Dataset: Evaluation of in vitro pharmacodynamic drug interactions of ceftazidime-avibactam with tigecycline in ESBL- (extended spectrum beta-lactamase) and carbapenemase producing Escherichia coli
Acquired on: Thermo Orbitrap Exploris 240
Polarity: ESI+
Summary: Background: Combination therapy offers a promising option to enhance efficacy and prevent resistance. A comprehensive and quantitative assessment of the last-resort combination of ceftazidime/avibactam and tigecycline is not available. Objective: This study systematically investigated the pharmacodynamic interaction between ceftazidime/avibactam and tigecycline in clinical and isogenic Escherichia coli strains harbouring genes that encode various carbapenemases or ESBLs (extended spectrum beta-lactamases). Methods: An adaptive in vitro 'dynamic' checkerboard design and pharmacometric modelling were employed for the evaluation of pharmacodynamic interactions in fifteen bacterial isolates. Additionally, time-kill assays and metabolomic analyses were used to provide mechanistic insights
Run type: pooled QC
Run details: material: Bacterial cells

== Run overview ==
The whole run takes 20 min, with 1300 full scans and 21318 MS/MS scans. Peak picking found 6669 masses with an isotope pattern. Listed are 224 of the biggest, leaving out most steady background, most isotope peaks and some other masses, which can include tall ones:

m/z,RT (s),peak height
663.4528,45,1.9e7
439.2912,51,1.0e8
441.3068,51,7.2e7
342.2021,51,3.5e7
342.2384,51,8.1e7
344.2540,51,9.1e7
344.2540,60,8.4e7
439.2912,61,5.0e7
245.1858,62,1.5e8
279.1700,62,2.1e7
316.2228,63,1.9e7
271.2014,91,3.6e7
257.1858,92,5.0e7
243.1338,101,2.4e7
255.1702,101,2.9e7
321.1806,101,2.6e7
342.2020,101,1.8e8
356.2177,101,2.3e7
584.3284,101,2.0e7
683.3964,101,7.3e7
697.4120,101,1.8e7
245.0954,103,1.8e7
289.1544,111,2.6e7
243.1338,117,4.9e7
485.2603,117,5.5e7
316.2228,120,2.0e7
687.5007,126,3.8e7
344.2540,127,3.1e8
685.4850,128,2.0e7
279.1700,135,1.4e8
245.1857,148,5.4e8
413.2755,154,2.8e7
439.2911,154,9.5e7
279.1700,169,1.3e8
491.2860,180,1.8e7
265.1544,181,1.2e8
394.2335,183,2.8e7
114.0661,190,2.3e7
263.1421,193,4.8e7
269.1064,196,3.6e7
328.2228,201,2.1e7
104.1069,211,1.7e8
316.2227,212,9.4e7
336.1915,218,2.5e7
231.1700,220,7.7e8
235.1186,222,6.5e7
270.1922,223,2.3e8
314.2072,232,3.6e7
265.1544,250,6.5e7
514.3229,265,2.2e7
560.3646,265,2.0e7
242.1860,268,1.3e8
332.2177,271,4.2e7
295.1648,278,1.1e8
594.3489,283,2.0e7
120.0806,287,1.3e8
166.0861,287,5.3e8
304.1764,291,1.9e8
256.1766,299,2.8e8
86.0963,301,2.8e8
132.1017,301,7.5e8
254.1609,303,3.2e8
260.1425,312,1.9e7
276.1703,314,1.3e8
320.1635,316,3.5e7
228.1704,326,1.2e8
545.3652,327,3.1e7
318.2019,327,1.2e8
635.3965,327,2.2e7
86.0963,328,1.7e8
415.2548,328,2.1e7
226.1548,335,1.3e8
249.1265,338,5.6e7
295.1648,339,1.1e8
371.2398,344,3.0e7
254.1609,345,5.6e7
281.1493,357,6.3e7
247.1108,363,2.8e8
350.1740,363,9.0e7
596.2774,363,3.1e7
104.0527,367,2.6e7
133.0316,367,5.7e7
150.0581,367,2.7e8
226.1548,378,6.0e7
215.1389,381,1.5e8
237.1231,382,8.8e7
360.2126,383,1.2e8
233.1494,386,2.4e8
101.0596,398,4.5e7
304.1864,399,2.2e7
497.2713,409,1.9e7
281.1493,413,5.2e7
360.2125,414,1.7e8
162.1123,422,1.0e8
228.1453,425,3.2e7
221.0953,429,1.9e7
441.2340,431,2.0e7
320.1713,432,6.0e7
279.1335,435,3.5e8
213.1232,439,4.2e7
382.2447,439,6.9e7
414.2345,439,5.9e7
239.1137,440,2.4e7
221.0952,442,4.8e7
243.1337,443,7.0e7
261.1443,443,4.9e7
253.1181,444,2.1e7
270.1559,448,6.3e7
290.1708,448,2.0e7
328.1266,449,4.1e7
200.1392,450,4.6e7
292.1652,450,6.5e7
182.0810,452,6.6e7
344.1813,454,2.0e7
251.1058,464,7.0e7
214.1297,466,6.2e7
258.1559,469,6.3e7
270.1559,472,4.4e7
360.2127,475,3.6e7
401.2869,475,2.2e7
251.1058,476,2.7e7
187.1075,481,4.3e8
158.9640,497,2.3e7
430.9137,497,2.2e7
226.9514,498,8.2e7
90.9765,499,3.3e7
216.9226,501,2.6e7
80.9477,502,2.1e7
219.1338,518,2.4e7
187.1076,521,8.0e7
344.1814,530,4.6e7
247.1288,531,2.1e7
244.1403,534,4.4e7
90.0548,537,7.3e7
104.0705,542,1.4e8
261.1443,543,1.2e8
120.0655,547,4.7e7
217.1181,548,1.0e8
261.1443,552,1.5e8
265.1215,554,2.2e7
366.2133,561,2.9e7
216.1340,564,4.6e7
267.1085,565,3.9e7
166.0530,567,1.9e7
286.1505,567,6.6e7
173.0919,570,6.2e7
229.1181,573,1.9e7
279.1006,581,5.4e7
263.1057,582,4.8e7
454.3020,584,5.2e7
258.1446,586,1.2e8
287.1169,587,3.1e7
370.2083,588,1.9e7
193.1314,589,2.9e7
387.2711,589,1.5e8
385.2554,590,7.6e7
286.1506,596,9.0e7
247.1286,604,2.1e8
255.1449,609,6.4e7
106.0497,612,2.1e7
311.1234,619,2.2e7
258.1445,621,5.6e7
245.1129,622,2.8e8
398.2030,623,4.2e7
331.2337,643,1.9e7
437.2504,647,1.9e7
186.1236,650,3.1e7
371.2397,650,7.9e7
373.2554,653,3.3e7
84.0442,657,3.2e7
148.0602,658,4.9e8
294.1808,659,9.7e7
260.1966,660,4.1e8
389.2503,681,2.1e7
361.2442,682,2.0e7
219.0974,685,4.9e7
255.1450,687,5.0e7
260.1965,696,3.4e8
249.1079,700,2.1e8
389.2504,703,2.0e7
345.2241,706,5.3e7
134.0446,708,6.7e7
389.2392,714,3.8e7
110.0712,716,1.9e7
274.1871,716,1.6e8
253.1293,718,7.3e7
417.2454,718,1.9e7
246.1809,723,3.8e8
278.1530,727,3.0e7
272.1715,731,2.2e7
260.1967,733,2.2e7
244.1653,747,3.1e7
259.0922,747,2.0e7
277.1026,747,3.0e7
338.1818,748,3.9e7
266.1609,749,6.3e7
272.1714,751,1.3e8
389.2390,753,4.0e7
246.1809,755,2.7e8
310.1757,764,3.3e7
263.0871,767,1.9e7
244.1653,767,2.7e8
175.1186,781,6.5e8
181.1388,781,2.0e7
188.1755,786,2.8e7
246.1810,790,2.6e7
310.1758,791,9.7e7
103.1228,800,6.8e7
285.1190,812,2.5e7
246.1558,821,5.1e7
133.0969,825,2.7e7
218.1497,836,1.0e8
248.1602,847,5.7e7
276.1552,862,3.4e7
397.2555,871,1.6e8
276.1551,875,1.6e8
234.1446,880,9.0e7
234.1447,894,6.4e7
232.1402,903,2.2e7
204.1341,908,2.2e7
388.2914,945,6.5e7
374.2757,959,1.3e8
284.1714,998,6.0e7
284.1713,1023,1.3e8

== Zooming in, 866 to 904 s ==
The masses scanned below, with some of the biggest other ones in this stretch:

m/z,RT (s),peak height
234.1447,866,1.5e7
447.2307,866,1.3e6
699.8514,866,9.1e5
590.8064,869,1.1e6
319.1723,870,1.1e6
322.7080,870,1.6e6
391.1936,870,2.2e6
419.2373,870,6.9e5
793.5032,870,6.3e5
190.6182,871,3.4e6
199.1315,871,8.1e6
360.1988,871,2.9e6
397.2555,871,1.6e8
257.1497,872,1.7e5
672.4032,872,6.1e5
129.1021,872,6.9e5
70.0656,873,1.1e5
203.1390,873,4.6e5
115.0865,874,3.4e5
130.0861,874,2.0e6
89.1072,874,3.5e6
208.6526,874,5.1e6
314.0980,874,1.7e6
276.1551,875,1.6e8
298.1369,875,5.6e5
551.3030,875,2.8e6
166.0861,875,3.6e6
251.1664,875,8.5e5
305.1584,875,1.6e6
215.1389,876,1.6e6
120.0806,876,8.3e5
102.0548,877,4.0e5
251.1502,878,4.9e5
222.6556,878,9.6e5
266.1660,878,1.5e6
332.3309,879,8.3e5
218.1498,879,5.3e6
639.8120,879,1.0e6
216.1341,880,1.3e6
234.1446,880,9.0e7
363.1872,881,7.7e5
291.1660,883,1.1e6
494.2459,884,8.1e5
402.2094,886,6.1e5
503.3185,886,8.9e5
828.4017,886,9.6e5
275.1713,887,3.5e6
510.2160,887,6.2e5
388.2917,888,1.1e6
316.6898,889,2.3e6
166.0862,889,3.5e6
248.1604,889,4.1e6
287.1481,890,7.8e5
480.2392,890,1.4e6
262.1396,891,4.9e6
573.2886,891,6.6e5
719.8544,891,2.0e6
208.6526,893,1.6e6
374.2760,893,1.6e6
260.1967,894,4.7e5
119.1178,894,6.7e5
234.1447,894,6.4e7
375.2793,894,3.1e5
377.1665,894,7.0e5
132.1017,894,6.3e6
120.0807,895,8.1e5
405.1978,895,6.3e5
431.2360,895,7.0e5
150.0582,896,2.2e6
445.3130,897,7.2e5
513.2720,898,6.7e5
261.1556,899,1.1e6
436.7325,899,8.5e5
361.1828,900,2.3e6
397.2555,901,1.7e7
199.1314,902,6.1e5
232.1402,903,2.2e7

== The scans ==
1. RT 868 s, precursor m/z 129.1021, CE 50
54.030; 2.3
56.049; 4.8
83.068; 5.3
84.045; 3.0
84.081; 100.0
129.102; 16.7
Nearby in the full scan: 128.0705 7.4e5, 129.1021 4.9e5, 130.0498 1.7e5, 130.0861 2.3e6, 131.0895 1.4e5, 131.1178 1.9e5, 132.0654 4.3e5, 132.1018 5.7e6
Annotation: Composition C6H13N2O+; not identified further. Possibly formed in the source. Estimated probability 1.00.
Assigned peaks: 129.102 C6H13N2O+ (precursor) | 84.081 C5H10N+ (CH3NO lost) | 56.049 C3H6N+ (C3H7NO lost)

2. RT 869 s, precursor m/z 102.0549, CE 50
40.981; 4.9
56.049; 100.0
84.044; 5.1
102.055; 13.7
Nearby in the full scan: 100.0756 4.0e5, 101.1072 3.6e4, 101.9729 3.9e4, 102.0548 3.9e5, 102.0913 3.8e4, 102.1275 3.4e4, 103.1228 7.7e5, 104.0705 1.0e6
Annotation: Composition C4H8NO2+; not identified further. Estimated probability 1.00. Class: Carboxylic acids and derivatives. Possibly formed in the source.
Assigned peaks: 102.055 C4H8NO2+ (precursor) | 84.044 C4H6NO+ (H2O lost) | 56.049 C3H6N+ (CH2O2 lost)

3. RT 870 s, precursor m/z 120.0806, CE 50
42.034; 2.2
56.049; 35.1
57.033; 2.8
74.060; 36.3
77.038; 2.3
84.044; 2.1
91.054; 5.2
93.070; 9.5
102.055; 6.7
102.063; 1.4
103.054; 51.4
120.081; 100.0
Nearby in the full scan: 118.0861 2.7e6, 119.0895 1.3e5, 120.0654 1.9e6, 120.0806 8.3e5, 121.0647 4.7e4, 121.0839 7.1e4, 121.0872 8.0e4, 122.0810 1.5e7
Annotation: Composition C8H10N+; not identified further. Possibly formed in the source. Estimated probability 1.00.
Assigned peaks: 120.081 C8H10N+ (precursor) | 103.054 C8H7+ (NH3 lost) | 93.070 C7H9+ (HCN lost) | 91.054 C7H7+ (CH3N lost) | 77.038 C6H5+ (C2H5N lost) | 56.049 C3H6N+ (C5H4 lost) | 42.034 C2H4N+ (C6H6 lost)

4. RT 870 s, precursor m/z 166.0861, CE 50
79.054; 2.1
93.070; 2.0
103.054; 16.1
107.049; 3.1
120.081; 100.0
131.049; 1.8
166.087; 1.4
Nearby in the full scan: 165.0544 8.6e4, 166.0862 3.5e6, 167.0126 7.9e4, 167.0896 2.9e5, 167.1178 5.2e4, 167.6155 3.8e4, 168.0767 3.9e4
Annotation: Phenylalanine, C9H11NO2, [M+H]+, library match (level 2). SMILES NC(Cc1ccccc1)C(=O)O Regioisomers cannot be ruled out by MS2.
Assigned peaks: 166.087 C9H12NO2+ (precursor) | 131.049 C9H7O+ (H2O + NH3 lost) | 120.081 C8H10N+ (CH2O2 lost) | 107.049 C7H7O+ (C2H5NO lost) | 103.054 C8H7+ (CH5NO2 lost) | 93.070 C7H9+ (C2H3NO2 lost) | 79.054 C6H7+ (C3H5NO2 lost)

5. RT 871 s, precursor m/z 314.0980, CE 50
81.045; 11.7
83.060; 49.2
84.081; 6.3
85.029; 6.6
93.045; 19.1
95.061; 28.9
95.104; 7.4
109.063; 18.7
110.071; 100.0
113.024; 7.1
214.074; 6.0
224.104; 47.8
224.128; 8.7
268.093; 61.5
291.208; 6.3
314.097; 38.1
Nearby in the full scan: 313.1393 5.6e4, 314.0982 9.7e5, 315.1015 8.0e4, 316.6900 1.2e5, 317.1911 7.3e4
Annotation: Ion C12H16N3O7+, likely [M+H]+ of C12H15N3O7; structure open. Estimated probability 0.81. Class: Carboxylic acids and derivatives.
Assigned peaks: 314.097 C12H16N3O7+ (precursor) | 268.093 C11H14N3O5+ (CH2O2 lost) | 113.024 C5H5O3+ | 110.071 C5H8N3+ | 109.063 C5H7N3+• | 95.061 C5H7N2+ | 93.045 C5H5N2+ | 85.029 C4H5O2+ | 84.081 C5H10N+ | 83.060 C4H7N2+ | 81.045 C4H5N2+

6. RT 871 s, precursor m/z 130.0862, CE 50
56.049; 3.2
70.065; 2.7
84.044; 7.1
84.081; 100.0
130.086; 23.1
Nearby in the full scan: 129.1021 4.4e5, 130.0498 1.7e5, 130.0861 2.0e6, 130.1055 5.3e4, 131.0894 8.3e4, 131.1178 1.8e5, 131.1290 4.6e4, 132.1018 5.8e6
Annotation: Composition C6H12NO2+; not identified further. Estimated probability 1.00. Class: Carboxylic acids and derivatives. Possibly formed in the source.
Assigned peaks: 130.086 C6H12NO2+ (precursor) | 84.081 C5H10N+ (CH2O2 lost) | 84.044 C4H6NO+ (C2H6O lost)

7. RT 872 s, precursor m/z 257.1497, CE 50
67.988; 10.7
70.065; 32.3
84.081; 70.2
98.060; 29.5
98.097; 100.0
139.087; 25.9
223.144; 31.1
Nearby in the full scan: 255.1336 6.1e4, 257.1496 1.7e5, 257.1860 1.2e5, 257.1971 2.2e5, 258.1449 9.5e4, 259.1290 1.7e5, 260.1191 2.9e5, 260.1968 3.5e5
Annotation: Ion C12H21N2O4+, likely [M+H]+ of C12H20N2O4; structure open. This scan alone may not settle the call. Estimated probability 0.70. The spectrum may be mixed.
Candidates for C12H20N2O4 [M+H]+, with the chance of each: CCC(C)C(NC(=O)CN1CCCC1=O)C(=O)O: 0.09 | CC(C)CC(NC(=O)C1CCCN1C=O)C(=O)O (in silico): 0.05 | CCC(C)C(NC(=O)C1CCCN1C=O)C(=O)O (in silico): 0.05 | CC(C)CC(NC(=O)CN1CCCC1=O)C(=O)O: 0.03 | none of these: 0.78
Assigned peaks: 139.087 C7H11N2O+ (C5H10O3 lost) | 98.097 C6H12N+ (C6H9NO4 lost) | 98.060 C5H8NO+ (C7H13NO3 lost) | 84.081 C5H10N+ (C7H11NO4 lost) | 70.065 C4H8N+ (C8H13NO4 lost)

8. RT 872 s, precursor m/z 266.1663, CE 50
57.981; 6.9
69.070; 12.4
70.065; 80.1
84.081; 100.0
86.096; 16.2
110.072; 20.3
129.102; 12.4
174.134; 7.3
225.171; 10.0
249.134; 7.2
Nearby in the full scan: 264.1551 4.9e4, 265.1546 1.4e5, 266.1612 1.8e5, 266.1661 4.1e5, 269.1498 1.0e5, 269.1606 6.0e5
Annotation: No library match. Formula: undetermined. Low-mass fragments fit 129.102 C6H13N2O+, 110.072 C5H8N3+, 86.096 C5H12N+, 84.081 C5H10N+, 70.065 C4H8N+, 69.070 C5H9+. Often a marker: 110.072 (histidine immonium), 86.096 (leucine or isoleucine immonium), 84.081 (lysine or pipecolate immonium); isomers are possible.

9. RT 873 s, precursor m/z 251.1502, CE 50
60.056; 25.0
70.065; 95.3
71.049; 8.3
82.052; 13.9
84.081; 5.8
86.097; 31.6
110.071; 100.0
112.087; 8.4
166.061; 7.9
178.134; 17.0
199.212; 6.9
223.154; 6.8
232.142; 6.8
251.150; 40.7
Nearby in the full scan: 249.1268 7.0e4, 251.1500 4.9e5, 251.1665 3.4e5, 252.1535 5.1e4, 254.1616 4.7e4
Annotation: Composition C12H19N4O2+; not identified further. Estimated probability 0.99. Class: Carboxylic acids and derivatives.
Assigned peaks: 251.150 C12H19N4O2+ (precursor) | 178.134 C10H16N3+ (C2H3NO2 lost) | 166.061 C7H8N3O2+ (C5H11N lost) | 112.087 C5H10N3+ (C7H9NO2 lost) | 110.071 C5H8N3+ (C7H11NO2 lost) | 86.097 C5H12N+ (C7H7N3O2 lost) | 84.081 C5H10N+ (C7H9N3O2 lost) | 71.049 C4H7O+ (C8H12N4O lost) | 70.065 C4H8N+ (C8H11N3O2 lost)

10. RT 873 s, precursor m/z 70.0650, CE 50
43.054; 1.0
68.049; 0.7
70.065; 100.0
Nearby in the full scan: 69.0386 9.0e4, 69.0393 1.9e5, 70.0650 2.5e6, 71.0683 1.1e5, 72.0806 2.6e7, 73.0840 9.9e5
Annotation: Composition C4H8N+; not identified further. Possibly formed in the source. Estimated probability 0.99.
Assigned peaks: 70.065 C4H8N+ (precursor) | 43.054 C3H7+ (HCN lost)

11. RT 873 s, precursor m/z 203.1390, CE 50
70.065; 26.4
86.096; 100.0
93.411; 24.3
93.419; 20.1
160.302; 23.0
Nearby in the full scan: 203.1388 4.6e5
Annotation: Ion C9H19N2O3+, likely [M+H]+ of C9H18N2O3; structure open. This scan alone may not settle the call. Estimated probability 0.78.
Candidates for C9H18N2O3 [M+H]+, with the chance of each: Ala-Leu, CC(C)CC(NC(=O)C(C)N)C(=O)O: 0.33 | Ala-Ile, CCC(C)C(NC(=O)C(C)N)C(=O)O: 0.06 | Leu-ala, CC(C)CC(N)C(=O)NC(C)C(=O)O: 0.04 | none of these: 0.57
Assigned peaks: 86.096 C5H12N+ (C4H7NO3 lost) | 70.065 C4H8N+ (C5H11NO3 lost)

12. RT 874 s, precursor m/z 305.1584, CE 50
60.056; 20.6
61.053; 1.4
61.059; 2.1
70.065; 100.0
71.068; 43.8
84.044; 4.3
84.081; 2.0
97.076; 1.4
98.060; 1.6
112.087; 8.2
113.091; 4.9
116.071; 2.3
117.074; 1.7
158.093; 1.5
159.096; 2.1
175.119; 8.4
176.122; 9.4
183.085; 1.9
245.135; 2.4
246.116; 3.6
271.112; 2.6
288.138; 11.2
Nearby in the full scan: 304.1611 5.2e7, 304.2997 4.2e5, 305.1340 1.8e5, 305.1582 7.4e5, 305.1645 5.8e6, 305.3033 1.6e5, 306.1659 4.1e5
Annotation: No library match. Formula: undetermined. Low-mass fragments fit 112.087 C5H10N3+, 70.065 C4H8N+. Often a marker: 70.065 (proline immonium); isomers are possible. The spectrum may be mixed.

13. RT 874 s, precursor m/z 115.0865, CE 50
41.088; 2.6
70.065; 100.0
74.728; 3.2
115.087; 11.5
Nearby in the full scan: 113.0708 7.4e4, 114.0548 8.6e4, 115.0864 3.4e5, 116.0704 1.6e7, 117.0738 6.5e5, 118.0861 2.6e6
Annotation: Composition C5H11N2O+; not identified further. This scan alone may not settle the call. Estimated probability 0.98.
Assigned peaks: 115.087 C5H11N2O+ (precursor) | 70.065 C4H8N+ (CH3NO lost)

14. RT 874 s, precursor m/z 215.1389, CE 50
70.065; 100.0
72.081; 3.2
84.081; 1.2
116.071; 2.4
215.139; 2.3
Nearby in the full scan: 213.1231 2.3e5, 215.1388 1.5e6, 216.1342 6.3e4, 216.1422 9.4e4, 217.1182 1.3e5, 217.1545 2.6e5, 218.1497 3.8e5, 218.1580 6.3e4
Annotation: Composition C10H19N2O3+; not identified further. Estimated probability 1.00. Class: Carboxylic acids and derivatives. Possibly formed in the source.
Assigned peaks: 215.139 C10H19N2O3+ (precursor) | 70.065 C4H8N+ (C6H11NO3 lost)

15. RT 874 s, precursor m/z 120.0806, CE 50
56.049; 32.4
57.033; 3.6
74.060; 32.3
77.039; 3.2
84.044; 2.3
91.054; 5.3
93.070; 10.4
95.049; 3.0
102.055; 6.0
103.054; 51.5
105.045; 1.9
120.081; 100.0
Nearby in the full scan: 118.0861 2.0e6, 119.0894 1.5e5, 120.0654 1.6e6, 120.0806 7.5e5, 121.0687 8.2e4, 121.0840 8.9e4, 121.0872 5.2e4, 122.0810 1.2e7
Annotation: Composition C8H10N+; not identified further. Possibly formed in the source. Estimated probability 1.00.
Assigned peaks: 120.081 C8H10N+ (precursor) | 103.054 C8H7+ (NH3 lost) | 93.070 C7H9+ (HCN lost) | 91.054 C7H7+ (CH3N lost) | 77.039 C6H5+ (C2H5N lost) | 56.049 C3H6N+ (C5H4 lost)

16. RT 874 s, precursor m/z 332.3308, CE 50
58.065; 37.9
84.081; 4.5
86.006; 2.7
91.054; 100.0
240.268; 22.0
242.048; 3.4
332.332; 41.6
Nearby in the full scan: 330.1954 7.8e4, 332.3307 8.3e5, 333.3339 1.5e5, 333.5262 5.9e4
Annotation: Composition C23H42N+; not identified further. Estimated probability 1.00. Class: Benzene and substituted derivatives.
Assigned peaks: 332.332 C23H42N+ (precursor) | 240.268 C16H34N+ (C7H8 lost) | 91.054 C7H7+ | 84.081 C5H10N+ | 58.065 C3H8N+

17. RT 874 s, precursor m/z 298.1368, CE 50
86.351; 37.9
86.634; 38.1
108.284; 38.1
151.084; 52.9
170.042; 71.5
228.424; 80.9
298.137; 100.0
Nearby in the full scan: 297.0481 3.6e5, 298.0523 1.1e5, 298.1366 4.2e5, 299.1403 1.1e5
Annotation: Best ion formula, uncertain: C11H21N3NaO5+. This scan alone may not settle the call.

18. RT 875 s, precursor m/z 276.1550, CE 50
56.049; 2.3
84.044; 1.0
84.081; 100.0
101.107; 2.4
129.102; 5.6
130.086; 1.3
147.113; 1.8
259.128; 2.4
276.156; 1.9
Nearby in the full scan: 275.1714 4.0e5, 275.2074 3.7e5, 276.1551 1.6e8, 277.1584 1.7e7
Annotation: [M+H]+ of C11H21N3O5; a weak lead is lysylglutamic acid, NCCCCC(N)C(=O)NC(CCC(=O)O)C(=O)O or something close to it. Estimated probability 0.54.
Assigned peaks: 276.156 C11H22N3O5+ (precursor) | 129.102 C6H13N2O+ (C5H9NO4 lost) | 84.081 C5H10N+ (C6H12N2O5 lost)

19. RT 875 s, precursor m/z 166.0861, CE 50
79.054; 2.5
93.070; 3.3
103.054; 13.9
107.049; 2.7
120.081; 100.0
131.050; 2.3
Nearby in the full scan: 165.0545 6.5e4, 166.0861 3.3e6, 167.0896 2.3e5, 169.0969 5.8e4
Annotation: Phenylalanine, C9H11NO2, [M+H]+, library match (level 2). SMILES NC(Cc1ccccc1)C(=O)O A positional isomer or stereoisomer could give the same spectrum.
Assigned peaks: 131.050 C9H7O+ (H2O + NH3 lost) | 120.081 C8H10N+ (CH2O2 lost) | 107.049 C7H7O+ (C2H5NO lost) | 103.054 C8H7+ (CH5NO2 lost) | 93.070 C7H9+ (C2H3NO2 lost) | 79.054 C6H7+ (C3H5NO2 lost)

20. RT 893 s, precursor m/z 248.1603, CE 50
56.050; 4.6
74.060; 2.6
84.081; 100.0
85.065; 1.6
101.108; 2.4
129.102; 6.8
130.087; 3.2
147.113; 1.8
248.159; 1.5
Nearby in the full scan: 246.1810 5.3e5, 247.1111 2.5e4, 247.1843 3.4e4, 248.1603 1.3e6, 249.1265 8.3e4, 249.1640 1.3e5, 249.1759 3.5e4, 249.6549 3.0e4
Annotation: Ion C10H22N3O4+, likely [M+H]+ of C10H21N3O4; structure open. Estimated probability 1.00.
Candidates for C10H21N3O4 [M+H]+, with the chance of each: Lysyl threonine, CC(O)C(NC(=O)C(N)CCCCN)C(=O)O: 0.31 | Thr-Lys, CC(O)C(N)C(=O)NC(CCCCN)C(=O)O: 0.05 | none of these: 0.64
Assigned peaks: 248.159 C10H22N3O4+ (precursor) | 129.102 C6H13N2O+ (C4H9NO3 lost) | 84.081 C5H10N+ (C5H12N2O4 lost) | 56.050 C3H6N+ (C7H16N2O4 lost)

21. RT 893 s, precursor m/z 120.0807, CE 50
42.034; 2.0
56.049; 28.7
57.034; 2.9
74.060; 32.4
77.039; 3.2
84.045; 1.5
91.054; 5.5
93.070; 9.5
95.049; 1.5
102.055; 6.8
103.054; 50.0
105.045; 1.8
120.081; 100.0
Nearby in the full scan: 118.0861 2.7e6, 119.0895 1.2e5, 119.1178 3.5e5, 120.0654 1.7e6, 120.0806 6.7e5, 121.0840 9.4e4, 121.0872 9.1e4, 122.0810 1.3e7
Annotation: Composition C8H10N+; not identified further. Possibly formed in the source. Estimated probability 1.00.
Assigned peaks: 120.081 C8H10N+ (precursor) | 103.054 C8H7+ (NH3 lost) | 93.070 C7H9+ (HCN lost) | 91.054 C7H7+ (CH3N lost) | 77.039 C6H5+ (C2H5N lost) | 56.049 C3H6N+ (C5H4 lost)

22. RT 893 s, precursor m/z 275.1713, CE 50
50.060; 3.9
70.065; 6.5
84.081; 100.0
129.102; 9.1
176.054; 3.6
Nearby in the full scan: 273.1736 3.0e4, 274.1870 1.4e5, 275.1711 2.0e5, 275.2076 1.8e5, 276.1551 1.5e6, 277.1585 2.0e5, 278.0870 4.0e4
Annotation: Composition C11H23N4O4+; not identified further. Another ion of the same compound would help confirm this. Estimated probability 0.94.
Assigned peaks: 129.102 C6H13N2O+ (C5H10N2O3 lost) | 84.081 C5H10N+ (C6H13N3O4 lost) | 70.065 C4H8N+

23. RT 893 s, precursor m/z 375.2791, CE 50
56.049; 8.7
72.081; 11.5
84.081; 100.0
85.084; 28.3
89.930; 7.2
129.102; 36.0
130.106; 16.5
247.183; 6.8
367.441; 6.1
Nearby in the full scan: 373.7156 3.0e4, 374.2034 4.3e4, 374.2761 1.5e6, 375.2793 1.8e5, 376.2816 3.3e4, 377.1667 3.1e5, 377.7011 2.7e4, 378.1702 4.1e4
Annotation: Ion C17H36N5O4+, likely [M+H]+ of C17H35N5O4; structure open. The selected precursor is its M+1 isotope peak. Estimated probability 0.81.

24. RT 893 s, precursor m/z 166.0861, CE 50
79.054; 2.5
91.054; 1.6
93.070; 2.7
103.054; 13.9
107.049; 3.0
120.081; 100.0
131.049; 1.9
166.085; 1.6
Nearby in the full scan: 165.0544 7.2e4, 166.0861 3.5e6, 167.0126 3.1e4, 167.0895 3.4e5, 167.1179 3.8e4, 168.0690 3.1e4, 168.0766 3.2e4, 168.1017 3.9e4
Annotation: Phenylalanine, C9H11NO2, [M+H]+, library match (level 2). SMILES C(N)(Cc1ccccc1)C(=O)O A positional isomer or stereoisomer could give the same spectrum.
Assigned peaks: 166.085 C9H12NO2+ (precursor) | 131.049 C9H7O+ (H2O + NH3 lost) | 120.081 C8H10N+ (CH2O2 lost) | 107.049 C7H7O+ (C2H5NO lost) | 103.054 C8H7+ (CH5NO2 lost) | 93.070 C7H9+ (C2H3NO2 lost) | 91.054 C7H7+ (C2H5NO2 lost) | 79.054 C6H7+ (C3H5NO2 lost)

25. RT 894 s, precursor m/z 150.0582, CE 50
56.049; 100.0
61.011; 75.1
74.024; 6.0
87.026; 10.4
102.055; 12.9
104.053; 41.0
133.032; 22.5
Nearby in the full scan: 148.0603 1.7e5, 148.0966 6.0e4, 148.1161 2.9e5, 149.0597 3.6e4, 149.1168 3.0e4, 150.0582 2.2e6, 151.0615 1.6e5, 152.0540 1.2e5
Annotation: Level 2: Methionine | C5H11NO2S | [M+H]+ | CSCCC(N)C(=O)O A positional isomer or stereoisomer could give the same spectrum.
Assigned peaks: 133.032 C5H9O2S+ (NH3 lost) | 104.053 C4H10NS+ (CH2O2 lost) | 102.055 C4H8NO2+ (CH4S lost) | 87.026 C4H7S+ (CH5NO2 lost) | 74.024 C2H4NO2+ (C3H8S lost) | 61.011 C2H5S+ (C3H7NO2 lost) | 56.049 C3H6N+ (C2H6O2S lost)

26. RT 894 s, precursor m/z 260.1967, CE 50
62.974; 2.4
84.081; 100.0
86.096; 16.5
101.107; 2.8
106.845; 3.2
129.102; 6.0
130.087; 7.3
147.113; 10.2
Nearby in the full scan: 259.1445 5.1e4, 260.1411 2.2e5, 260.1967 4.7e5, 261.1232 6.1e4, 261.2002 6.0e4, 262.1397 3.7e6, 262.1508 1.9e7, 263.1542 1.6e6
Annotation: [M+H]+ of H-Lys-Leu-OH (C12H25N3O3); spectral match. CC(C)CC(NC(=O)C(N)CCCCN)C(=O)O Ambiguous: Lysyl-Isoleucine (CCC(C)C(NC(=O)C(N)CCCCN)C(=O)O) fits too.
Assigned peaks: 147.113 C6H15N2O2+ (C6H11NO lost) | 130.087 C6H12NO2+ (C6H14N2O lost) | 129.102 C6H13N2O+ (C6H13NO2 lost) | 101.107 C5H13N2+ (C7H13NO3 lost) | 86.096 C5H12N+ (C7H14N2O3 lost) | 84.081 C5H10N+ (C7H16N2O3 lost)

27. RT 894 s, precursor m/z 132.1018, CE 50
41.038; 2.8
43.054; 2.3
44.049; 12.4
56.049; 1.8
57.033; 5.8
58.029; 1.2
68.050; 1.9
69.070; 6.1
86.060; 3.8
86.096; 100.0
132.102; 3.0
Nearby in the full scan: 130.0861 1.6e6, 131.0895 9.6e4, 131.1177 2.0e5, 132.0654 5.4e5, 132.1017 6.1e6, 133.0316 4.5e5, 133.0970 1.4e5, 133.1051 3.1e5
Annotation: Level 3: C6H13NO2 | [M+H]+ | Leucine or isomer | CC(C)CC(N)C(=O)O Ambiguous: Norleucine (CCCCC(N)C(=O)O) fits too.
Assigned peaks: 132.102 C6H14NO2+ (precursor) | 86.096 C5H12N+ (CH2O2 lost) | 69.070 C5H9+ (CH5NO2 lost) | 44.049 C2H6N+ (C4H8O2 lost) | 43.054 C3H7+ (C3H7NO2 lost) | 41.038 C3H5+ (C3H9NO2 lost)

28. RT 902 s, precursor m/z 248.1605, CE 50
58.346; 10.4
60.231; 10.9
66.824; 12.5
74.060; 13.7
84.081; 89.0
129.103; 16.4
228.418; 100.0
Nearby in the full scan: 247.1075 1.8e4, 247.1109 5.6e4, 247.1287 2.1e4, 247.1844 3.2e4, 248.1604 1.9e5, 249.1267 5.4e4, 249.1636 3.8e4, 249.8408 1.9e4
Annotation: Ion C10H22N3O4+, likely [M+H]+ of C10H21N3O4; structure open. Some main peaks are unassigned, so the spectrum may be mixed.

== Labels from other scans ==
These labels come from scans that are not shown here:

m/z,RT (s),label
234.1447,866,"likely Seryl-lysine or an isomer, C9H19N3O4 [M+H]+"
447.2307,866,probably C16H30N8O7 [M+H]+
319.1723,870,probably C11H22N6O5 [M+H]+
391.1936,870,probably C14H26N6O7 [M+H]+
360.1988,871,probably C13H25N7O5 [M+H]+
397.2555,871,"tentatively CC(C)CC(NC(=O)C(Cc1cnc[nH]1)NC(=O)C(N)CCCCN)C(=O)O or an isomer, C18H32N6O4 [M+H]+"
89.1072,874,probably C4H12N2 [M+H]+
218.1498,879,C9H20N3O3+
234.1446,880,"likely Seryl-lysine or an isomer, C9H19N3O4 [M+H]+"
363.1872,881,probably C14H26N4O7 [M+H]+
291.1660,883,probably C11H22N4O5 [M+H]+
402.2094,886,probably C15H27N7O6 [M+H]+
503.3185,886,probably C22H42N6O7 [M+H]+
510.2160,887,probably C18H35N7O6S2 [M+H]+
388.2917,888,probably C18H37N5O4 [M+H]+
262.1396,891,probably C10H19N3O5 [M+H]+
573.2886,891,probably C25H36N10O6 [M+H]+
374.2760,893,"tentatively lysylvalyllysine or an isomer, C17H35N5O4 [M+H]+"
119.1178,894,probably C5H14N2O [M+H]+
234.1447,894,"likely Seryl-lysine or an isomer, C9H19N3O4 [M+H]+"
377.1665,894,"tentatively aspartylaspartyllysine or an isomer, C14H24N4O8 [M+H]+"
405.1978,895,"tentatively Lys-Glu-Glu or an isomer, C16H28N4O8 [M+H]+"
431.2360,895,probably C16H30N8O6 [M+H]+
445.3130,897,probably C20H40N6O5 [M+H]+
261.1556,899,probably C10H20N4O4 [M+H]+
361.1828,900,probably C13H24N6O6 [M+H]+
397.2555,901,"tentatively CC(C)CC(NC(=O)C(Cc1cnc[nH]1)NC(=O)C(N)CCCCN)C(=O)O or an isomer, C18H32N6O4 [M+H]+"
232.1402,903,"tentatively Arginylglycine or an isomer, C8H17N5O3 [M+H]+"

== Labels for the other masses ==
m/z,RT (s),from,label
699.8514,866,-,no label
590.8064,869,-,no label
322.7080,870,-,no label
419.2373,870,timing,probably [M+Na]+ of the molecule that gives 397.2555 (C18H32N6O4)
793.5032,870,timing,probably [2M+H]+ of the molecule that gives 397.2555 (C18H32N6O4)
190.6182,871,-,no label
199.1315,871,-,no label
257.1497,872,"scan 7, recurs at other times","probably C12H20N2O4 [M+H]+ (the spectrum may be mixed) (perhaps background, or a peak's tail)"
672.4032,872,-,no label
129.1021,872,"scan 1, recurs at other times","C6H13N2O+ (perhaps background, or a peak's tail)"
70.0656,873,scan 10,C4H8N+
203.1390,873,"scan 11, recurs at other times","probably C9H18N2O3 [M+H]+ (perhaps background, or a peak's tail)"
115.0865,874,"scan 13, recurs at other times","probably C5H11N2O+ (perhaps background, or a peak's tail)"
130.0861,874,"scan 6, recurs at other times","C6H12NO2+ (perhaps background, or a peak's tail)"
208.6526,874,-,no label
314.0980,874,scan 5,probably C12H15N3O7 [M+H]+
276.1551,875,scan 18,"tentatively lysylglutamic acid or an isomer, C11H21N3O5 [M+H]+"
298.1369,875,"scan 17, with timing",probably [M+Na]+ of the molecule that gives 276.1551 (tentatively lysylglutamic acid or an isomer)
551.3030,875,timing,probably [2M+H]+ of the molecule that gives 276.1551 (tentatively lysylglutamic acid or an isomer)
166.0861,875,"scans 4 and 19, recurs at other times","putatively Phenylalanine, C9H11NO2 [M+H]+ (perhaps background, or a peak's tail)"
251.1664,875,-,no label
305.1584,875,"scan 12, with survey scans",probably an isotope peak of 304.1612
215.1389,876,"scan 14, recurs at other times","C10H19N2O3+ (perhaps background, or a peak's tail)"
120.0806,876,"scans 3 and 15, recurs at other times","C8H10N+ (perhaps background, or a peak's tail)"
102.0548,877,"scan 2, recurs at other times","C4H8NO2+ (perhaps background, or a peak's tail)"
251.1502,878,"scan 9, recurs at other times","C12H19N4O2+ (perhaps background, or a peak's tail)"
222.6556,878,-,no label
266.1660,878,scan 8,no label
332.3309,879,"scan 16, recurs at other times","C23H42N+ (perhaps background, or a peak's tail)"
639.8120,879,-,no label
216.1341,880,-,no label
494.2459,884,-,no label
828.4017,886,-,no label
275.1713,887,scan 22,probably C11H23N4O4+
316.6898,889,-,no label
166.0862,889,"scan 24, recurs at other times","putatively Phenylalanine, C9H11NO2 [M+H]+ (perhaps background, or a peak's tail)"
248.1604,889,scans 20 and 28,probably C10H21N3O4 [M+H]+
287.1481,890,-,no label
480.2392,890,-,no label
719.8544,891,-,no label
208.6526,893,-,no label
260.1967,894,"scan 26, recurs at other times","putatively H-Lys-Leu-OH or an isomer, C12H25N3O3 [M+H]+ (perhaps background, or a peak's tail)"
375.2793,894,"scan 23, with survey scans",probably an isotope peak of 374.2760
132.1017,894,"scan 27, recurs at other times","tentatively Leucine or an isomer, C6H13NO2 [M+H]+ (perhaps background, or a peak's tail)"
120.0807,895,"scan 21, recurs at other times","C8H10N+ (perhaps background, or a peak's tail)"
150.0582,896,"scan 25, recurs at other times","putatively Methionine, C5H11NO2S [M+H]+ (perhaps background, or a peak's tail)"
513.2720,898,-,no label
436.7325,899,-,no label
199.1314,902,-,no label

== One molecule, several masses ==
- At 871 s, 3 masses probably come from one molecule, tentatively CC(C)CC(NC(=O)C(Cc1cnc[nH]1)NC(=O)C(N)CCCCN)C(=O)O or an isomer (C18H32N6O4): 397.2555 [M+H]+, 419.2373 [M+Na]+ and 793.5032 [2M+H]+.
- At 875 s, 3 masses probably come from one molecule, tentatively lysylglutamic acid or an isomer (C11H21N3O5): 276.1551 [M+H]+, 298.1369 [M+Na]+ and 551.3030 [2M+H]+.